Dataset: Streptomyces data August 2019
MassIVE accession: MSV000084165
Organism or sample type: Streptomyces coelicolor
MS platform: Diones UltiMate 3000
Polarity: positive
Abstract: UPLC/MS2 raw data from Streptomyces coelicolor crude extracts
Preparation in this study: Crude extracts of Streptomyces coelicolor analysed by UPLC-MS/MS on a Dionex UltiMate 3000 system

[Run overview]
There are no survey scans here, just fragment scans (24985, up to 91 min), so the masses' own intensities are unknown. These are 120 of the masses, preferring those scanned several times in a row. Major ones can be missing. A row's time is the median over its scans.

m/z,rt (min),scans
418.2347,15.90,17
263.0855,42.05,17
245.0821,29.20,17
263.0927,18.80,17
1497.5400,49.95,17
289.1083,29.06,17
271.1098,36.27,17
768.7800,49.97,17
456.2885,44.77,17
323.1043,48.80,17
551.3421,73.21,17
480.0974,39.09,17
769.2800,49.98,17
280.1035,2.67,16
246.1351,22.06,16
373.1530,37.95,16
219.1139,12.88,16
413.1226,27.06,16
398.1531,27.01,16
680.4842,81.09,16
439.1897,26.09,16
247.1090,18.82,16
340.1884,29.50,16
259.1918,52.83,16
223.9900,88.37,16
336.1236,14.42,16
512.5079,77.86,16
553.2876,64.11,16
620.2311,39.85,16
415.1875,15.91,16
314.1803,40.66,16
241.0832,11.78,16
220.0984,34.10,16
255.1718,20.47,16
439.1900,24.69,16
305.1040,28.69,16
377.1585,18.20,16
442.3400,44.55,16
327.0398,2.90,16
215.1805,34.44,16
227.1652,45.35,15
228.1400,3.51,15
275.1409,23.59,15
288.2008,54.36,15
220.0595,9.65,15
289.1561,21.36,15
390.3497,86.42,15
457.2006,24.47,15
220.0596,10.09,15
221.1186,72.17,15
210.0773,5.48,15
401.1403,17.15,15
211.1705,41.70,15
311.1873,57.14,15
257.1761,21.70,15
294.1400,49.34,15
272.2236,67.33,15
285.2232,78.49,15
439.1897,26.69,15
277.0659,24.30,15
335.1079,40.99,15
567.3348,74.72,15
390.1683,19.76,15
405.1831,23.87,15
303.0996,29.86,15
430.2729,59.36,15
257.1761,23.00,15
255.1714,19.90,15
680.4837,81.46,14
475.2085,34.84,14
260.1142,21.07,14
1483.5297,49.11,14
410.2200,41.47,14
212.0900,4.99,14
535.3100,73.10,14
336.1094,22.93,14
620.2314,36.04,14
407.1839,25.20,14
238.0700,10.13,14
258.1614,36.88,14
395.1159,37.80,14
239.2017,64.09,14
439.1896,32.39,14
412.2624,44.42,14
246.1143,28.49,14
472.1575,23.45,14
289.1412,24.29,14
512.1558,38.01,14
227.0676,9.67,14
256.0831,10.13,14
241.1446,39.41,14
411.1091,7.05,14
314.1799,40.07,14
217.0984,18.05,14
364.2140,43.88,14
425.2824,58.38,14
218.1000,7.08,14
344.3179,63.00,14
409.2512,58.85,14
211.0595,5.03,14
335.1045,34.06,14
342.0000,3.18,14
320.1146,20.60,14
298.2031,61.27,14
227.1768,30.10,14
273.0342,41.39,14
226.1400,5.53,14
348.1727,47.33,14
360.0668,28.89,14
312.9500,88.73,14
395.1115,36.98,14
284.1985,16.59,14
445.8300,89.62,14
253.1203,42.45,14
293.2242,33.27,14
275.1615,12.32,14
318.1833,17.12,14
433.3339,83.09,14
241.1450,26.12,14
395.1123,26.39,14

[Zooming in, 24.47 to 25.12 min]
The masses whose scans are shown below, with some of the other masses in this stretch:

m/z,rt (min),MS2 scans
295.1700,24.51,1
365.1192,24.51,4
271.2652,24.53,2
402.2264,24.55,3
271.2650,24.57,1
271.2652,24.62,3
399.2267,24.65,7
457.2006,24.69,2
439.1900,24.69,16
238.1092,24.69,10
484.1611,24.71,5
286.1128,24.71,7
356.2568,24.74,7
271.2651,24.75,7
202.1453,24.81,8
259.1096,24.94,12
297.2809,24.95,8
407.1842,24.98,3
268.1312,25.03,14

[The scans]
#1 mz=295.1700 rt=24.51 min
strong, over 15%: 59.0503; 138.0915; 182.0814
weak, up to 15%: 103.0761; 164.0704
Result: Fragments with one fitting formula: 59.0503 C3H7O+. Ranked ion formulas (unconfirmed): C12H27N2O4S+, score 0.08. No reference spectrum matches.

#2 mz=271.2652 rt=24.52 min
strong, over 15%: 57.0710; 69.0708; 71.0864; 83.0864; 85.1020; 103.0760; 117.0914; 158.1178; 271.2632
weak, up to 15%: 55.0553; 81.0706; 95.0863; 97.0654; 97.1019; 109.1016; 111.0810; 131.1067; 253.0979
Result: Ion C17H35O2+, likely [M+H]+ of C17H34O2; structure open. (p = 0.97). Likely class: Fatty Acyls.
Structure candidates for C17H34O2 [M+H]+, most likely first: Methyl hexadecanoate, CCCCCCCCCCCCCCCC(=O)OC: 38%; not listed: 62%

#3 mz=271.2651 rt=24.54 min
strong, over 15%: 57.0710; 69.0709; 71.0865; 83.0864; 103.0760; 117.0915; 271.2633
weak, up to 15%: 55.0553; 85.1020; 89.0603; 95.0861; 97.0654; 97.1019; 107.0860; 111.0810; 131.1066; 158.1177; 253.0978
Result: Ion C17H35O2+, likely [M+H]+ of C17H34O2; structure open. (p = 0.98). Likely class: Fatty Acyls.
Structure candidates for C17H34O2 [M+H]+, most likely first: Methyl hexadecanoate, CCCCCCCCCCCCCCCC(=O)OC: 38%; not listed: 62%

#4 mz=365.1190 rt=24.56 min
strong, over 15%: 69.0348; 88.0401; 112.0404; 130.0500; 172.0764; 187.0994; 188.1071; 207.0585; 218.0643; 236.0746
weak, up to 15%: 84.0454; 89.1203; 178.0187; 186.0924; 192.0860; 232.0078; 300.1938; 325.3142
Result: Precursor loses C5H7NO3 to 236.0746. Ion formula probably C17H21N2O5S+. (p = 0.53)

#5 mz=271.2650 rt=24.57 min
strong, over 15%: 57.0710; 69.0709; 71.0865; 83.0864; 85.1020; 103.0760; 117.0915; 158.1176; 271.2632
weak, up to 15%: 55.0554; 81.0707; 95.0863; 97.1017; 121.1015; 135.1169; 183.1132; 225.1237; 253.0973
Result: Ion C17H35O2+, likely [M+H]+ of C17H34O2; structure open. (p = 0.97). Likely class: Fatty Acyls.
Structure candidates for C17H34O2 [M+H]+, most likely first: Methyl hexadecanoate, CCCCCCCCCCCCCCCC(=O)OC: 38%; not listed: 62%

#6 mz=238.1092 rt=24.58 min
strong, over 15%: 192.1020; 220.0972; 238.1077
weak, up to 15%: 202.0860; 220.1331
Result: The ion is C12H16NO4+. (p = 1.00) Likely class: Carboxylic acids and derivatives.

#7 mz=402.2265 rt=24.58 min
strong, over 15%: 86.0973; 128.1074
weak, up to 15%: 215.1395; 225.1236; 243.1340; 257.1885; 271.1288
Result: Ion formula probably C18H32N3O7+. (p = 0.66)

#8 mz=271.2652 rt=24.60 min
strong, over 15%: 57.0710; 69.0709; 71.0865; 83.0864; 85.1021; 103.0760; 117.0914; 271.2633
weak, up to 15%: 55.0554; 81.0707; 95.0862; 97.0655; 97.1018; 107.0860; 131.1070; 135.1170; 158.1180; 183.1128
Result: Ion C17H35O2+, likely [M+H]+ of C17H34O2; structure open. (p = 0.98). Likely class: Fatty Acyls.
Structure candidates for C17H34O2 [M+H]+, most likely first: Methyl hexadecanoate, CCCCCCCCCCCCCCCC(=O)OC: 38%; not listed: 62%

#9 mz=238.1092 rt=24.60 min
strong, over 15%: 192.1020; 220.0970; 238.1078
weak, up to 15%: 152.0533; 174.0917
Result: The ion is C12H16NO4+. (p = 1.00)

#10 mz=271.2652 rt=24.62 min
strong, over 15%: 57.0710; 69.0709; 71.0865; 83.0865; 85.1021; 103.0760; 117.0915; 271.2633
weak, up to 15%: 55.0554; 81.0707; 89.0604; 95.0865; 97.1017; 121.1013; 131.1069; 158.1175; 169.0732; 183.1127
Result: Ion C17H35O2+, likely [M+H]+ of C17H34O2; structure open. (p = 0.98). Likely class: Fatty Acyls.
Structure candidates for C17H34O2 [M+H]+, most likely first: Methyl hexadecanoate, CCCCCCCCCCCCCCCC(=O)OC: 38%; not listed: 62%

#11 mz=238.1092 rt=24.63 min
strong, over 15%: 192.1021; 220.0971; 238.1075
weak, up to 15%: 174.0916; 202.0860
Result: The ion is C12H16NO4+. (p = 1.00)

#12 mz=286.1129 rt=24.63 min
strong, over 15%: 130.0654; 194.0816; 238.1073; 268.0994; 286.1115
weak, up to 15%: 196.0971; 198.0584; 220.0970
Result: The ion is C13H20NO4S+. (p = 0.92)

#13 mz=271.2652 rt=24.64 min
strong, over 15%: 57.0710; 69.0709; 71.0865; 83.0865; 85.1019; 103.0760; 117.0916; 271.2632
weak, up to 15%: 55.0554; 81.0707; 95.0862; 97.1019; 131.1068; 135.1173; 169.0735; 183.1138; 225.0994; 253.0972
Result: Ion C17H35O2+, likely [M+H]+ of C17H34O2; structure open. (p = 0.98).
Structure candidates for C17H34O2 [M+H]+, most likely first: Methyl hexadecanoate, CCCCCCCCCCCCCCCC(=O)OC: 38%; not listed: 62%

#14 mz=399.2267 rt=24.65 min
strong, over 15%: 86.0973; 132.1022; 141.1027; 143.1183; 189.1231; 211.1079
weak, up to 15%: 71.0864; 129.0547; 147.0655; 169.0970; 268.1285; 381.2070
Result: Fragments with one fitting formula: 86.0973 C5H12N+. Ranked ion formulas (unconfirmed): C18H31N4O6+, score 0.11. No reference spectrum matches.

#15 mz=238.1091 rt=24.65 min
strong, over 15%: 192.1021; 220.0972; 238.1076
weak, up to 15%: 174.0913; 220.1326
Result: The ion is C12H16NO4+. (p = 1.00)

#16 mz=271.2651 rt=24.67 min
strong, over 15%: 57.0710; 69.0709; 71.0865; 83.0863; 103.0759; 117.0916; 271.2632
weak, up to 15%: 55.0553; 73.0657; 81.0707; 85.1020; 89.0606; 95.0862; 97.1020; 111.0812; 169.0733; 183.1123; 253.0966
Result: Ion C17H35O2+, likely [M+H]+ of C17H34O2; structure open. (p = 0.98).
Structure candidates for C17H34O2 [M+H]+, most likely first: Methyl hexadecanoate, CCCCCCCCCCCCCCCC(=O)OC: 38%; not listed: 62%

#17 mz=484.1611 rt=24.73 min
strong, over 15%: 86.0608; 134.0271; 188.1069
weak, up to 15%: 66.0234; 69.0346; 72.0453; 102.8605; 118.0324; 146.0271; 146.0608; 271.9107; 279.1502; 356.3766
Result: Fragments with one fitting formula: 86.0608 C4H8NO+, 72.0453 C3H6NO+. No formula scored well. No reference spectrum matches.

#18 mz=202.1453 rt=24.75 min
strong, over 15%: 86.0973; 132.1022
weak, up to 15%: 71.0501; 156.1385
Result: Ion C10H20NO3+, likely [M+H]+ of C10H19NO3; structure open. (p = 1.00) Likely class: Carboxylic acids and derivatives.

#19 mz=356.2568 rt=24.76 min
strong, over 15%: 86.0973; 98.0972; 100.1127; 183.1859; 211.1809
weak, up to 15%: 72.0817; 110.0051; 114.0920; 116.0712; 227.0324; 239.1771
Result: Ion formula probably C18H34N3O4+. (p = 0.70)

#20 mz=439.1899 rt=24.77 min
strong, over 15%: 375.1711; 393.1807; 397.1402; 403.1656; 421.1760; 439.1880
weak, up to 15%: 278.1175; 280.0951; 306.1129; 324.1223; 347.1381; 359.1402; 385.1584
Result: Ion formula probably C24H27N2O6+. (p = 0.57)

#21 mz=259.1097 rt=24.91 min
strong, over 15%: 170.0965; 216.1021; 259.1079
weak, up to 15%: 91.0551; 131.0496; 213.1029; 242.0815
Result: Ion C14H15N2O3+, likely [M+H]+ of C14H14N2O3; structure open. (p = 0.95).
Structure candidates for C14H14N2O3 [M+H]+, most likely first: NC(=O)c1ccn(C(Cc2ccccc2)C(=O)O)c1 (in silico): 13%; not listed: 87%

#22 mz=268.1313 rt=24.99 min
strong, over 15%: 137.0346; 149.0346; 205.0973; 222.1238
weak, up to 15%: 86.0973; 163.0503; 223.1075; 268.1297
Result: Ion C12H18N3O4+, likely [M+H]+ of C12H17N3O4; structure open. (p = 0.88) Likely class: Carboxylic acids and derivatives.

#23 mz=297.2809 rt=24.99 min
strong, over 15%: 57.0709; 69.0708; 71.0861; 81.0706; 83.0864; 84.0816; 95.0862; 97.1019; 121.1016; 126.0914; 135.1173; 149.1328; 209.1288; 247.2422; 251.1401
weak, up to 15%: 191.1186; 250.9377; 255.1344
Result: Fragments with one fitting formula: 95.0862 C7H11+, 84.0816 C5H10N+, 83.0864 C6H11+, 69.0708 C5H9+, 57.0709 C4H9+. No formula scored well. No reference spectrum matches.

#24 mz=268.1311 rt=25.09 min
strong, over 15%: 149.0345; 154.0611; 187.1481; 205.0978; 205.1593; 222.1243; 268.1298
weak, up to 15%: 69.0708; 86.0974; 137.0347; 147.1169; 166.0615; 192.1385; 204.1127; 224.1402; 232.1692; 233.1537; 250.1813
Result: Ion C12H18N3O4+, likely [M+H]+ of C12H17N3O4; structure open. (p = 0.96) Likely class: Carboxylic acids and derivatives.

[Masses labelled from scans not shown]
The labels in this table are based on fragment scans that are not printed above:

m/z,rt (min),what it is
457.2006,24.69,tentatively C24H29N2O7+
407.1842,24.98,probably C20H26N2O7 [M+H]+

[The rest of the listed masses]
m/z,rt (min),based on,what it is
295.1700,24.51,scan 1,unknown
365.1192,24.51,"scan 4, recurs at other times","tentatively C17H21N2O5S+ (perhaps background, or a peak's tail)"
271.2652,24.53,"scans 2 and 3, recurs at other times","probably C17H34O2 [M+H]+ (perhaps background, or a peak's tail)"
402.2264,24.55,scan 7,tentatively C18H32N3O7+
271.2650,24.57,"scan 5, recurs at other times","probably C17H34O2 [M+H]+ (perhaps background, or a peak's tail)"
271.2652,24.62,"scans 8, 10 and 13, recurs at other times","probably C17H34O2 [M+H]+ (perhaps background, or a peak's tail)"
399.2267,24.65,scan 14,unknown
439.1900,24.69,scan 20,tentatively C24H27N2O6+
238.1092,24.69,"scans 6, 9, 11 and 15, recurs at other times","C12H16NO4+ (perhaps background, or a peak's tail)"
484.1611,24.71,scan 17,unknown
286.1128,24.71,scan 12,C13H20NO4S+
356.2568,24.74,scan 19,tentatively C18H34N3O4+
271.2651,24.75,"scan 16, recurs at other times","probably C17H34O2 [M+H]+ (perhaps background, or a peak's tail)"
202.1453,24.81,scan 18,probably C10H19NO3 [M+H]+
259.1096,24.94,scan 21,probably C14H14N2O3 [M+H]+
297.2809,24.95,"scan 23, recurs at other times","unknown (perhaps background, or a peak's tail)"
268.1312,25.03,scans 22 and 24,probably C12H17N3O4 [M+H]+